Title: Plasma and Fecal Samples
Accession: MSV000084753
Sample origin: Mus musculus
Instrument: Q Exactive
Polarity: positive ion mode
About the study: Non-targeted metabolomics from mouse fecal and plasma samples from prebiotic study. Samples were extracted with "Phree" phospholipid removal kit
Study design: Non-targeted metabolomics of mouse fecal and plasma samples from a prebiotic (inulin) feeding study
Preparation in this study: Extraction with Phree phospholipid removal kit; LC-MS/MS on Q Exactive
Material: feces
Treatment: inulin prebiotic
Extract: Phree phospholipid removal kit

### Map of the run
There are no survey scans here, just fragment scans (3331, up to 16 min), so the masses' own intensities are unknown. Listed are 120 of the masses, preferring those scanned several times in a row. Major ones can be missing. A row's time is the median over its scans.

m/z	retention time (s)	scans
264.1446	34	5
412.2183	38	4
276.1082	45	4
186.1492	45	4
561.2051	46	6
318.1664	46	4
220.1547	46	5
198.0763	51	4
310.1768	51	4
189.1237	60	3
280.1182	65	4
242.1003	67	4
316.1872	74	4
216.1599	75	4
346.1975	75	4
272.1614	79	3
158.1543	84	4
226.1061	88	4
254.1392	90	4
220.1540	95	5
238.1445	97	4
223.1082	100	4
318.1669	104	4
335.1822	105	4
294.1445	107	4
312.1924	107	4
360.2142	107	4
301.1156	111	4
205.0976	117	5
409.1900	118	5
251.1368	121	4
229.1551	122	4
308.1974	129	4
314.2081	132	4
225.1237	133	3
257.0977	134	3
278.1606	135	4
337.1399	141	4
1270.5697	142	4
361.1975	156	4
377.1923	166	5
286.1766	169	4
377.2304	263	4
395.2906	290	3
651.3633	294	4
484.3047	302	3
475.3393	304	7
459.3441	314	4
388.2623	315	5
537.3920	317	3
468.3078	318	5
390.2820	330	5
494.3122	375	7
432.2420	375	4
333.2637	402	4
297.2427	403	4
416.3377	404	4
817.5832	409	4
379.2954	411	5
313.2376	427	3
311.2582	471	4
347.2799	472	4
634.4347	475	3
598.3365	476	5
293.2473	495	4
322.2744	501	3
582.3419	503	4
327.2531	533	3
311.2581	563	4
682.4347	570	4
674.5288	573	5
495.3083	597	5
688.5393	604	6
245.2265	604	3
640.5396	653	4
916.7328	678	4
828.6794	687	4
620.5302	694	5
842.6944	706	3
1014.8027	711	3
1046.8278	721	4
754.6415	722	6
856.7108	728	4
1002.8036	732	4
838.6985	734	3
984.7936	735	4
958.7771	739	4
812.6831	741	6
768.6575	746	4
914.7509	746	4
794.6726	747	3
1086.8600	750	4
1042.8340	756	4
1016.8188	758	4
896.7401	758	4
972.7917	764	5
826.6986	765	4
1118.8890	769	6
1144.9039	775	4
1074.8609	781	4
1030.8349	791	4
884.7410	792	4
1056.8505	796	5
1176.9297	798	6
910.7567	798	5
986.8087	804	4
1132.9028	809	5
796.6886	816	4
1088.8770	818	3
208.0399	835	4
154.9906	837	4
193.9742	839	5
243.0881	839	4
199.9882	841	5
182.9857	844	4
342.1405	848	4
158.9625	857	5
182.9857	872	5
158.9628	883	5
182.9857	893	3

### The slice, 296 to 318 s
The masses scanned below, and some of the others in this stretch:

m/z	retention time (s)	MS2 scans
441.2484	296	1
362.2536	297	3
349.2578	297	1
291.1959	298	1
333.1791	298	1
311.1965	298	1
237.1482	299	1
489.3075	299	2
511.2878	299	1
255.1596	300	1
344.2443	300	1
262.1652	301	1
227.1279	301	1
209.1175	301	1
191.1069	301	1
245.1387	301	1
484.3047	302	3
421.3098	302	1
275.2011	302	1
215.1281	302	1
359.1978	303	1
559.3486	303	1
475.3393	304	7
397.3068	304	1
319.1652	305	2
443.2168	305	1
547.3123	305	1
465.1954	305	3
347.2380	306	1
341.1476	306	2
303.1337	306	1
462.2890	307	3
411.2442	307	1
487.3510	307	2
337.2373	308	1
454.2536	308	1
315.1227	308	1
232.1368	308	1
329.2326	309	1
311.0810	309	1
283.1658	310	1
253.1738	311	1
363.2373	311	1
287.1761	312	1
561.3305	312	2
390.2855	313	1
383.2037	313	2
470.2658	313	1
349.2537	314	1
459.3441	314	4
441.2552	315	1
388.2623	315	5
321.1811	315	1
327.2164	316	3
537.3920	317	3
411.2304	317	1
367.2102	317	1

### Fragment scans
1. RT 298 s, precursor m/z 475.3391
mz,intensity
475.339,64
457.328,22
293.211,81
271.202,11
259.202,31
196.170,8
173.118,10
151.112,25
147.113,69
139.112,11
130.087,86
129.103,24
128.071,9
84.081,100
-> Tentative composition C24H47N2O7+. (p = 0.59).
Assigned peaks: 84.081 = C5H10N+; 128.071 = C6H10NO2+; 129.103 = C6H13N2O+; 130.087 = C6H12NO2+; 139.112 = C9H15O+; 147.113 = C6H15N2O2+; 151.112 = C10H15O+; 173.118 = C9H17O3+; 196.170 = C12H22NO+; 259.202 = C13H27N2O3+; 271.202 = C14H27N2O3+; 457.328 = C24H45N2O6+ (loss of H2O); 475.339 = precursor

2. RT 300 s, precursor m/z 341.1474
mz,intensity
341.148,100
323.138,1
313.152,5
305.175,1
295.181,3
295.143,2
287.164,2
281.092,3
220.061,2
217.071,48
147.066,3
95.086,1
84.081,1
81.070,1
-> Tentative composition C17H22N2NaO4+. (p = 0.54).
Assigned peaks: 147.066 = C6H11O4+; 217.071 = C10H12NNaO3+•; 220.061 = C11H10NO4+; 313.152 = C16H22N2NaO3+ (loss of CO); 341.148 = precursor

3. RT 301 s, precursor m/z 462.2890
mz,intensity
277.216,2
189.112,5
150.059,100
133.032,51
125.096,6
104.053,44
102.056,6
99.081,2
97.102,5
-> Tentative composition C23H44NO6S+. (p = 0.72).
Assigned peaks: 97.102 = C7H13+; 102.056 = C4H8NO2+; 104.053 = C4H10NS+; 125.096 = C8H13O+; 133.032 = C5H9O2S+; 150.059 = C5H12NO2S+; 189.112 = C9H17O4+

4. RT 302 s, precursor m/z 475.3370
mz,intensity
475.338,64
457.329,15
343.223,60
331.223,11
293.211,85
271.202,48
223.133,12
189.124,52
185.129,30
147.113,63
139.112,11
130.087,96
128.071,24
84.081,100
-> Tentative composition C24H47N2O7+. (p = 0.59).
Assigned peaks: 84.081 = C5H10N+; 128.071 = C6H10NO2+; 130.087 = C6H12NO2+; 139.112 = C9H15O+; 147.113 = C6H15N2O2+; 185.129 = C9H17N2O2+; 189.124 = C8H17N2O3+; 223.133 = C13H19O3+; 271.202 = C14H27N2O3+; 331.223 = C16H31N2O5+; 343.223 = C17H31N2O5+; 457.329 = C24H45N2O6+ (loss of H2O); 475.338 = precursor

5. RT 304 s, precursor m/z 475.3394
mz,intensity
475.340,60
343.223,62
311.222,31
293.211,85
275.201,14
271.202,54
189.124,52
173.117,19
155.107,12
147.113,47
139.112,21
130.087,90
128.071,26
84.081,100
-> Tentative composition C24H47N2O7+. (p = 0.59).
Assigned peaks: 84.081 = C5H10N+; 128.071 = C6H10NO2+; 130.087 = C6H12NO2+; 139.112 = C9H15O+; 147.113 = C6H15N2O2+; 155.107 = C9H15O2+; 173.117 = C9H17O3+; 189.124 = C8H17N2O3+; 271.202 = C14H27N2O3+; 311.222 = C18H31O4+; 343.223 = C17H31N2O5+; 475.340 = precursor

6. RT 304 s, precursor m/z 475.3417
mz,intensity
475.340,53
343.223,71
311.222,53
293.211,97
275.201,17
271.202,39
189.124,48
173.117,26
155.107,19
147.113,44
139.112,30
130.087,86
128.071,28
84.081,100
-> Tentative composition C24H47N2O7+. (p = 0.59).
Assigned peaks: 84.081 = C5H10N+; 128.071 = C6H10NO2+; 130.087 = C6H12NO2+; 139.112 = C9H15O+; 147.113 = C6H15N2O2+; 155.107 = C9H15O2+; 173.117 = C9H17O3+; 189.124 = C8H17N2O3+; 271.202 = C14H27N2O3+; 311.222 = C18H31O4+; 343.223 = C17H31N2O5+; 475.340 = precursor

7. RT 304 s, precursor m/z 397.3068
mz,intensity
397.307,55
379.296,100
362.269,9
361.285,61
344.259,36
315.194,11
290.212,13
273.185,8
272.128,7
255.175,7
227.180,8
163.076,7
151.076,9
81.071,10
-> Ion formula C22H41N2O4+; adduct and structure open. May be an in-source fragment. (p = 1.00).
Assigned peaks: 81.071 = C6H9+; 151.076 = C9H11O2+; 163.076 = C10H11O2+; 344.259 = C22H34NO2+ (loss of 2 H2O + NH3); 361.285 = C22H37N2O2+ (loss of 2 H2O); 362.269 = C22H36NO3+ (loss of H2O + NH3); 379.296 = C22H39N2O3+ (loss of H2O); 397.307 = precursor

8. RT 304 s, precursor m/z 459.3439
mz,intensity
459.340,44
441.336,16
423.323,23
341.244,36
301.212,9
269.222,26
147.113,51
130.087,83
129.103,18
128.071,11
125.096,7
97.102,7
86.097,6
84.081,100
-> Likely formula C24H46N2O6 ([M+H]+, ion C24H47N2O6+). (p = 0.74).
Assigned peaks: 84.081 = C5H10N+; 86.097 = C5H12N+; 97.102 = C7H13+; 125.096 = C8H13O+; 128.071 = C6H10NO2+; 129.103 = C6H13N2O+; 130.087 = C6H12NO2+; 147.113 = C6H15N2O2+; 269.222 = C15H29N2O2+; 301.212 = C15H29N2O4+; 341.244 = C18H33N2O4+; 423.323 = C24H43N2O4+ (loss of 2 H2O); 441.336 = C24H45N2O5+ (loss of H2O); 459.340 = precursor

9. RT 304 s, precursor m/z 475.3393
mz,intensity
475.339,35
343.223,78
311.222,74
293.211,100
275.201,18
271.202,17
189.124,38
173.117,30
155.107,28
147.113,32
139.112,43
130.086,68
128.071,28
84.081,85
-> Tentative composition C24H47N2O7+. (p = 0.59).
Assigned peaks: 84.081 = C5H10N+; 128.071 = C6H10NO2+; 130.086 = C6H12NO2+; 139.112 = C9H15O+; 147.113 = C6H15N2O2+; 155.107 = C9H15O2+; 173.117 = C9H17O3+; 189.124 = C8H17N2O3+; 271.202 = C14H27N2O3+; 311.222 = C18H31O4+; 343.223 = C17H31N2O5+; 475.339 = precursor

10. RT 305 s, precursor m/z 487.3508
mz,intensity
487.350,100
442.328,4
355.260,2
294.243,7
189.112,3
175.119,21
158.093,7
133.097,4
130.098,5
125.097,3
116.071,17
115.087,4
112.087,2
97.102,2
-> Losses from the precursor: CH3NO to 442.328. Ranked ion formulas (unconfirmed): C24H47N4O6+ 0.52. The first would be C24H46N4O6 as [M+H]+. Assuming C24H47N4O6+: assigned product ions: 442.328 C23H44N3O5+, 355.260 C19H35N2O4+, 294.243 C18H32NO2+, 189.112 C9H17O4+, 175.119 C6H15N4O2+, 158.093 C6H12N3O2+, 133.097 C5H13N2O2+, 130.098 C5H12N3O+, 125.097 C8H13O+, 116.071 C5H10NO2+, 115.087 C5H11N2O+, 112.087 C5H10N3+, 97.102 C7H13+. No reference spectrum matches.

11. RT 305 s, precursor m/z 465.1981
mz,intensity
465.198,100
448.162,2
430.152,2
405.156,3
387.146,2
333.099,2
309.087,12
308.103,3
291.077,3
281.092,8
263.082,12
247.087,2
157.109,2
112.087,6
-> Likely formula C24H30N2O6 ([M+Na]+, ion C24H30N2NaO6+). Another ion of the same compound would help confirm this. (p = 0.81).
Assigned peaks: 247.087 = C16H11N2O+; 263.082 = C16H11N2O2+; 281.092 = C16H13N2O3+; 308.103 = C17H17NaO4+•; 309.087 = C17H13N2O4+; 333.099 = C18H16NNaO4+•; 405.156 = C22H24NNaO5+•; 465.198 = precursor

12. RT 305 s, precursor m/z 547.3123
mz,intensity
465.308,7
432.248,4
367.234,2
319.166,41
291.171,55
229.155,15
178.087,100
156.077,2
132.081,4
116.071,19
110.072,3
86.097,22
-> Likely formula C28H42N4O7 ([M+H]+, ion C28H43N4O7+). (p = 0.94).
Assigned peaks: 86.097 = C5H12N+; 116.071 = C5H10NO2+; 132.081 = C9H10N+; 178.087 = C10H12NO2+; 229.155 = C11H21N2O3+; 291.171 = C16H23N2O3+; 319.166 = C17H23N2O4+; 465.308 = C24H41N4O5+ (loss of C4H2O2)

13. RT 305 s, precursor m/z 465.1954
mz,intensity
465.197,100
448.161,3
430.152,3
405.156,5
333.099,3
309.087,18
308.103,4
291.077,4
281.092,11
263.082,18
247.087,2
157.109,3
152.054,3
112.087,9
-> Formula: undetermined. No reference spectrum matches.

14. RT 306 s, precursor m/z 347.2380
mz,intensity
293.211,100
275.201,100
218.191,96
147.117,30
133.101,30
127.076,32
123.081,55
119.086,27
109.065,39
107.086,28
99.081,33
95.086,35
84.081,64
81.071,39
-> Small ions: 147.117 C11H15+, 133.101 C10H13+, 123.081 C8H11O+, 119.086 C9H11+, 109.065 C7H9O+, 107.086 C8H11+, 99.081 C6H11O+, 95.086 C7H11+, 84.081 C5H10N+, 81.071 C6H9+. Commonly read as 84.081 (lysine or pipecolate immonium), though other structures fit. Formula: undetermined. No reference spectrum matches.

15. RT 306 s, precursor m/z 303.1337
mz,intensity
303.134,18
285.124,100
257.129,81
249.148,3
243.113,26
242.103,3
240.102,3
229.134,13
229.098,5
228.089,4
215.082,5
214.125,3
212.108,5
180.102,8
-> Likely formula C16H18N2O4 ([M+H]+, ion C16H19N2O4+). (p = 0.96).
Possible structures for C16H18N2O4 [M+H]+ (probability): C=CC1=C(C)C(=CC2=C(C)C(CCC(=O)O)C(=O)N2)NC1=O 38%; C=CC1=C(C)C(=O)NC1=CC1=C(C)C(CCC(=O)O)C(=O)N1 35%; something else 27%
Assigned peaks: 180.102 = C10H14NO2+; 212.108 = C14H14NO+ (loss of C2H5NO3); 215.082 = C12H11N2O2+ (loss of C4H8O2); 229.098 = C13H13N2O2+ (loss of C3H6O2); 229.134 = C14H17N2O+ (loss of C2H2O3); 243.113 = C14H15N2O2+ (loss of C2H4O2); 257.129 = C15H17N2O2+ (loss of CH2O2); 285.124 = C16H17N2O3+ (loss of H2O); 303.134 = precursor

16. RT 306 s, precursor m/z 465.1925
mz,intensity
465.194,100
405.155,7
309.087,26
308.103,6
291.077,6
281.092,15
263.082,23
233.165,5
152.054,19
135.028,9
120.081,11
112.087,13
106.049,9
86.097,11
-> Small ions: 120.081 C8H10N+, 86.097 C5H12N+. Commonly read as 120.081 (phenylalanine immonium), 86.097 (leucine or isoleucine immonium), though other structures fit. Formula: undetermined. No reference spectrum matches.

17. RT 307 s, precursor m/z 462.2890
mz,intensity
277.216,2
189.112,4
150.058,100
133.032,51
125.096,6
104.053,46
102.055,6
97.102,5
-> Tentative composition C23H44NO6S+. (p = 0.72).
Assigned peaks: 97.102 = C7H13+; 102.055 = C4H8NO2+; 104.053 = C4H10NS+; 125.096 = C8H13O+; 133.032 = C5H9O2S+; 150.058 = C5H12NO2S+; 189.112 = C9H17O4+

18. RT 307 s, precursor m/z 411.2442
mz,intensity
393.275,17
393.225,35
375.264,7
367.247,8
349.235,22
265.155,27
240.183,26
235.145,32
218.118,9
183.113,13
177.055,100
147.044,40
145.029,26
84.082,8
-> Small ions: 84.082 C5H10N+. Formula: undetermined. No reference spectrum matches.

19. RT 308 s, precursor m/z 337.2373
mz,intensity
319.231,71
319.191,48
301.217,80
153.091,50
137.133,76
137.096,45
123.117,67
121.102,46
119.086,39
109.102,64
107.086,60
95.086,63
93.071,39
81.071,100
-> Losses from the precursor: 2 H2O to 301.217. Small ions: 137.133 C10H17+, 123.117 C9H15+, 121.102 C9H13+, 119.086 C9H11+, 109.102 C8H13+, 107.086 C8H11+, 95.086 C7H11+, 93.071 C7H9+, 81.071 C6H9+. Formula: undetermined. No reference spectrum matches.

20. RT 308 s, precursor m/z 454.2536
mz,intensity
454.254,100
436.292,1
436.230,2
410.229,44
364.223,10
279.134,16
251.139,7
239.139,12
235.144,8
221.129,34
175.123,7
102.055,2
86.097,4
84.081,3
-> Small ions: 86.097 C5H12N+, 84.081 C5H10N+. Ranked ion formulas (unconfirmed): C22H36N3O7+ 0.21. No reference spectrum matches.

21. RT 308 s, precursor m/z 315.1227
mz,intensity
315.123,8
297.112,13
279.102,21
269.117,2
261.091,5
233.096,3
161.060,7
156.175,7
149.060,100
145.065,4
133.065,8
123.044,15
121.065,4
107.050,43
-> Likely formula C18H18O5 ([M+H]+, ion C18H19O5+). (p = 0.99).
Possible structures for C18H18O5 [M+H]+ (probability): 4-Hydroxyenterolactone, O=C1OCC(Cc2cccc(O)c2)C1Cc1ccc(O)c(O)c1 23%; 4'-Hydroxyenterolactone, O=C1OCC(Cc2ccc(O)c(O)c2)C1Cc1cccc(O)c1 20%; 5-Hydroxyenterolactone, O=C1OCC(Cc2cccc(O)c2)C1Cc1cc(O)cc(O)c1 6%; 2'-Hydroxyenterolactone, O=C1OCC(Cc2cccc(O)c2O)C1Cc1cccc(O)c1 5%; something else 46%
Assigned peaks: 107.050 = C7H7O+; 121.065 = C8H9O+; 123.044 = C7H7O2+; 133.065 = C9H9O+; 149.060 = C9H9O2+; 161.060 = C10H9O2+; 261.091 = C18H13O2+ (loss of 3 H2O); 279.102 = C18H15O3+ (loss of 2 H2O); 297.112 = C18H17O4+ (loss of H2O); 315.123 = precursor

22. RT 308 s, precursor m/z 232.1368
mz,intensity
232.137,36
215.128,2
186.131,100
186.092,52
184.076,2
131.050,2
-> Likely formula C11H21NO2S ([M+H]+, ion C11H22NO2S+). (p = 0.76).
Possible structures for C11H21NO2S [M+H]+ (probability): CCCCCC=CCNC(CS)C(=O)O 48%; CCC=CCCCNC(CCS)C(=O)O 21%; 2-heptyl-1,3-thiazolidine-4-carboxylic acid, CCCCCCCC1NC(C(=O)O)CS1 3%; something else 28%
Assigned peaks: 186.131 = C10H20NS+ (loss of CH2O2); 232.137 = precursor

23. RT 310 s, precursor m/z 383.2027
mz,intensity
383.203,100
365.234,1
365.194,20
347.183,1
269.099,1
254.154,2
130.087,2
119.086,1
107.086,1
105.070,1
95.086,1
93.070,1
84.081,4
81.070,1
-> Losses from the precursor: H2O to 365.194. Ranked ion formulas (unconfirmed): C15H31N2O9+ 0.77. The first would be C15H30N2O9 as [M+H]+. Assuming C15H31N2O9+: peaks explained: 365.194 C15H29N2O8+, 347.183 C15H27N2O7+, 130.087 C6H12NO2+, 119.086 C9H11+, 107.086 C8H11+, 95.086 C7H11+, 84.081 C5H10N+, 81.070 C6H9+. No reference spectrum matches.

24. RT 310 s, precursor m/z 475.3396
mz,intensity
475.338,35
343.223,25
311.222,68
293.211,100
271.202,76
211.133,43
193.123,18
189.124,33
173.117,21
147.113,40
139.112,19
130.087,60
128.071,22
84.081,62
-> Tentative composition C24H47N2O7+. (p = 0.59).
Assigned peaks: 84.081 = C5H10N+; 128.071 = C6H10NO2+; 130.087 = C6H12NO2+; 139.112 = C9H15O+; 147.113 = C6H15N2O2+; 173.117 = C9H17O3+; 189.124 = C8H17N2O3+; 193.123 = C12H17O2+; 211.133 = C12H19O3+; 271.202 = C14H27N2O3+; 311.222 = C18H31O4+; 343.223 = C17H31N2O5+; 475.338 = precursor

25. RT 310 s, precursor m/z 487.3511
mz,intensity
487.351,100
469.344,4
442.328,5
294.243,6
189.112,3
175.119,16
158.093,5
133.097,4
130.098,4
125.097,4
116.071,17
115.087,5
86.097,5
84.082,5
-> Small ions: 158.093 C6H12N3O2+, 133.097 C5H13N2O2+, 125.097 C8H13O+, 116.071 C5H10NO2+, 115.087 C5H11N2O+, 86.097 C5H12N+, 84.082 C5H10N+. Commonly read as 86.097 (leucine or isoleucine immonium), 84.082 (lysine or pipecolate immonium), though other structures fit. Ranked ion formulas (unconfirmed): C24H47N4O6+ 0.35. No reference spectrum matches.

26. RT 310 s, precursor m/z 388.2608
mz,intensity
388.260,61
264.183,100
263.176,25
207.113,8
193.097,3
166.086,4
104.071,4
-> Ranked ion formulas (unconfirmed): C22H34N3O3+ 0.14. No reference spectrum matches.

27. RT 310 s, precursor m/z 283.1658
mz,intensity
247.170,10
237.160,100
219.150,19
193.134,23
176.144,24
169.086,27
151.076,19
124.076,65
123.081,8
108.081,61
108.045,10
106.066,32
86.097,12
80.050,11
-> Tentative composition C14H23N2O4+. (p = 0.78). Likely class: Carboxylic acids and derivatives.
Assigned peaks: 80.050 = C5H6N+; 86.097 = C5H12N+; 106.066 = C7H8N+; 108.045 = C6H6NO+; 108.081 = C7H10N+; 123.081 = C8H11O+; 124.076 = C7H10NO+; 151.076 = C9H11O2+; 169.086 = C9H13O3+; 176.144 = C12H18N+; 193.134 = C11H17N2O+ (loss of C3H6O3); 219.150 = C13H19N2O+ (loss of CH2O2 + H2O); 237.160 = C13H21N2O2+ (loss of CH2O2)

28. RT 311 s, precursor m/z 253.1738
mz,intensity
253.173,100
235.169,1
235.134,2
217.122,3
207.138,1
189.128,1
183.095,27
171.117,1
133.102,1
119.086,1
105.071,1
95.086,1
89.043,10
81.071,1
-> Ion formula C14H25N2S+; adduct and structure open. (p = 0.99).
Possible structures for C14H24N2S [M+H]+ (probability): CCC(CC)N(CCCSC)c1ccccn1 (in silico) 13%; something else 87%
Assigned peaks: 89.043 = C4H9S+; 183.095 = C9H15N2S+ (loss of C5H10); 253.173 = precursor

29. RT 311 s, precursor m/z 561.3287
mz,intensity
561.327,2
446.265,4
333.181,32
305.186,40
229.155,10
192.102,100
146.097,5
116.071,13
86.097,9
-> Tentative composition C29H45N4O7+. (p = 0.62).
Assigned peaks: 86.097 = C5H12N+; 116.071 = C5H10NO2+; 146.097 = C10H12N+; 192.102 = C11H14NO2+; 229.155 = C11H21N2O3+; 305.186 = C17H25N2O3+; 333.181 = C18H25N2O4+; 446.265 = C24H36N3O5+; 561.327 = precursor

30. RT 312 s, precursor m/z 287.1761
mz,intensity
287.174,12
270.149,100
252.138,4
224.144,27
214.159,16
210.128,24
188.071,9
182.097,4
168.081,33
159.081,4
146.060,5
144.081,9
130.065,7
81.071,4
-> [M+H]+ of C17H22N2O2, probably CCCCCC1NC(C(=O)O)Cc2c1[nH]c1ccccc21. (p = 0.71). Likely class: Harmala alkaloids.
Possible structures for C17H22N2O2 [M+H]+ (probability): CCCCCC1NC(C(=O)O)Cc2c1[nH]c1ccccc21 71%; something else 29%
Assigned peaks: 130.065 = C9H8N+ indolylmethyl (quinolinium); 144.081 = C10H10N+; 146.060 = C9H8NO+; 168.081 = C12H10N+; 182.097 = C13H12N+; 188.071 = C11H10NO2+ (loss of C6H13N); 210.128 = C15H16N+ (loss of C2H7NO2); 214.159 = C15H20N+ (loss of C2H3NO2); 224.144 = C16H18N+ (loss of CH5NO2); 252.138 = C17H18NO+ (loss of H2O + NH3); 270.149 = C17H20NO2+ (loss of NH3); 287.174 = precursor

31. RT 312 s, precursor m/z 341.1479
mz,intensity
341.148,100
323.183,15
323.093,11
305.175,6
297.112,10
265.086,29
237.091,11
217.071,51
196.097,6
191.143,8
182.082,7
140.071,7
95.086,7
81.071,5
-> Small ions: 95.086 C7H11+, 81.071 C6H9+. Formula: undetermined. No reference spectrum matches.

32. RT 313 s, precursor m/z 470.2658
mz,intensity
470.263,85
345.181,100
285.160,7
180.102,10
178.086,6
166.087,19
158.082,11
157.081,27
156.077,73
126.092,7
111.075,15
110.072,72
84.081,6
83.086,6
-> Small ions: 156.077 C6H10N3O2+, 126.092 C7H12NO+, 84.081 C5H10N+, 83.086 C6H11+. Ranked ion formulas (unconfirmed): C26H36N3O5+ 0.34. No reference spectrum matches.

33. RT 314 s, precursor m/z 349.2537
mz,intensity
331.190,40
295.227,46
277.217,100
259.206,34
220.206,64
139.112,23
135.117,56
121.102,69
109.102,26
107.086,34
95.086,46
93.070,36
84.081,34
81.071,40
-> Small ions: 135.117 C10H15+, 121.102 C9H13+, 109.102 C8H13+, 107.086 C8H11+, 95.086 C7H11+, 93.070 C7H9+, 84.081 C5H10N+, 81.071 C6H9+. Commonly read as 84.081 (lysine or pipecolate immonium), though other structures fit. Formula: undetermined. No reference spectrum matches.

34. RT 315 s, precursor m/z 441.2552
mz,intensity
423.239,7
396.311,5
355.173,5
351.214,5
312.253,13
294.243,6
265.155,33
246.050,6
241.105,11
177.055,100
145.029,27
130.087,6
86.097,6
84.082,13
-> Small ions: 130.087 C6H12NO2+, 86.097 C5H12N+, 84.082 C5H10N+. Formula: undetermined. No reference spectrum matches.

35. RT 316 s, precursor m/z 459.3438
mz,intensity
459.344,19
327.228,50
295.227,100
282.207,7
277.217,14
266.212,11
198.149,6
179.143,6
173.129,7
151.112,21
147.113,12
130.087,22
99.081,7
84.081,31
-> Tentative composition C24H47N2O6+. This scan alone may not settle the call. (p = 0.89).
Assigned peaks: 84.081 = C5H10N+; 99.081 = C6H11O+; 130.087 = C6H12NO2+; 147.113 = C6H15N2O2+; 151.112 = C10H15O+; 173.129 = C8H17N2O2+; 179.143 = C12H19O+; 198.149 = C11H20NO2+; 266.212 = C16H28NO2+; 282.207 = C16H28NO3+; 295.227 = C18H31O3+; 327.228 = C17H31N2O4+; 459.344 = precursor

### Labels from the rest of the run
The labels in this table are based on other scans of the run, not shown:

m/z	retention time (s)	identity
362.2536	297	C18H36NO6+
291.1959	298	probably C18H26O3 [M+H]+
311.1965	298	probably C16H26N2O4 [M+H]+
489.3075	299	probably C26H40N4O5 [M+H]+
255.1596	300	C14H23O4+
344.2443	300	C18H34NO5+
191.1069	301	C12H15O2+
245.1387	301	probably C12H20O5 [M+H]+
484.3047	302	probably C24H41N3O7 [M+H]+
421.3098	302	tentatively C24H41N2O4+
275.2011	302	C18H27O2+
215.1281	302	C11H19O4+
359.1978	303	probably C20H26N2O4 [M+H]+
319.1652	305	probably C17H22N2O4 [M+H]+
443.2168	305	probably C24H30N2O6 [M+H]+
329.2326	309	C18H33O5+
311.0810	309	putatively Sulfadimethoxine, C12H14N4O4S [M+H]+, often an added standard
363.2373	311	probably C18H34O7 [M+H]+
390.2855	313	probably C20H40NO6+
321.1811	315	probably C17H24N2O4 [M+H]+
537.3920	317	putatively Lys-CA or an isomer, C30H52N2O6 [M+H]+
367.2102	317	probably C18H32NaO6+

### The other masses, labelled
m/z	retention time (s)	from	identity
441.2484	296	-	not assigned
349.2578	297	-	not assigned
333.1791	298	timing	probably [M+Na]+ of the molecule that gives 311.1965 (C16H26N2O4)
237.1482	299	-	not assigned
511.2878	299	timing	probably [M+Na]+ of the molecule that gives 489.3075 (C26H40N4O5)
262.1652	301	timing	probably [M+NH4]+ of the molecule that gives 245.1387 (C12H20O5)
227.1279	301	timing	probably [M+H-H2O]+ of the molecule that gives 245.1387 (C12H20O5)
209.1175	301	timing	probably [M+H-2H2O]+ of the molecule that gives 245.1387 (C12H20O5)
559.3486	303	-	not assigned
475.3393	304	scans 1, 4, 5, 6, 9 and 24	tentatively C24H47N2O7+
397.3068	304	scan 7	C22H41N2O4+
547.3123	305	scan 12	probably C28H42N4O7 [M+H]+
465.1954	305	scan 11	probably C24H30N2O6 [M+Na]+
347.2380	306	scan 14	not assigned
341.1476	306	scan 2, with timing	probably [M+Na]+ of the molecule that gives 319.1652 (C17H22N2O4)
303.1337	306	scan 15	probably C16H18N2O4 [M+H]+
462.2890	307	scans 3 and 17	tentatively C23H44NO6S+
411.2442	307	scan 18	not assigned
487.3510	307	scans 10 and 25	not assigned
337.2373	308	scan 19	not assigned
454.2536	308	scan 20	not assigned
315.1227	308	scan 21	probably C18H18O5 [M+H]+
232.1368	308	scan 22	probably C11H21NO2S [M+H]+
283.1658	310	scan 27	tentatively C14H23N2O4+
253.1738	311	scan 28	C14H25N2S+
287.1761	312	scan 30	likely CCCCCC1NC(C(=O)O)Cc2c1[nH]c1ccccc21, C17H22N2O2 [M+H]+
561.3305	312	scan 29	tentatively C29H45N4O7+
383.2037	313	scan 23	not assigned
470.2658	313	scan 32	not assigned
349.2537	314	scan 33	not assigned
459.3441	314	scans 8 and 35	probably C24H46N2O6 [M+H]+
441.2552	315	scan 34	not assigned
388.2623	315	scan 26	not assigned
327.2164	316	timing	probably [M+H-2H2O]+ of the molecule that gives 363.2373 (C18H34O7)
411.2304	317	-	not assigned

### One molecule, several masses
- At 298 s, 2 masses probably come from one molecule, C16H26N2O4: 311.1965 [M+H]+ and 333.1791 [M+Na]+.
- At 299 s, 2 masses probably come from one molecule, C26H40N4O5: 489.3075 [M+H]+ and 511.2878 [M+Na]+.
- At 301 s, 4 masses probably come from one molecule, C12H20O5: 245.1387 [M+H]+, 262.1652 [M+NH4]+, 227.1279 [M+H-H2O]+ and 209.1175 [M+H-2H2O]+.
- At 305 s, 2 masses probably come from one molecule, C17H22N2O4: 319.1652 [M+H]+ and 341.1476 [M+Na]+.
- At 311 s, 2 masses probably come from one molecule, C18H34O7: 363.2373 [M+H]+ and 327.2164 [M+H-2H2O]+.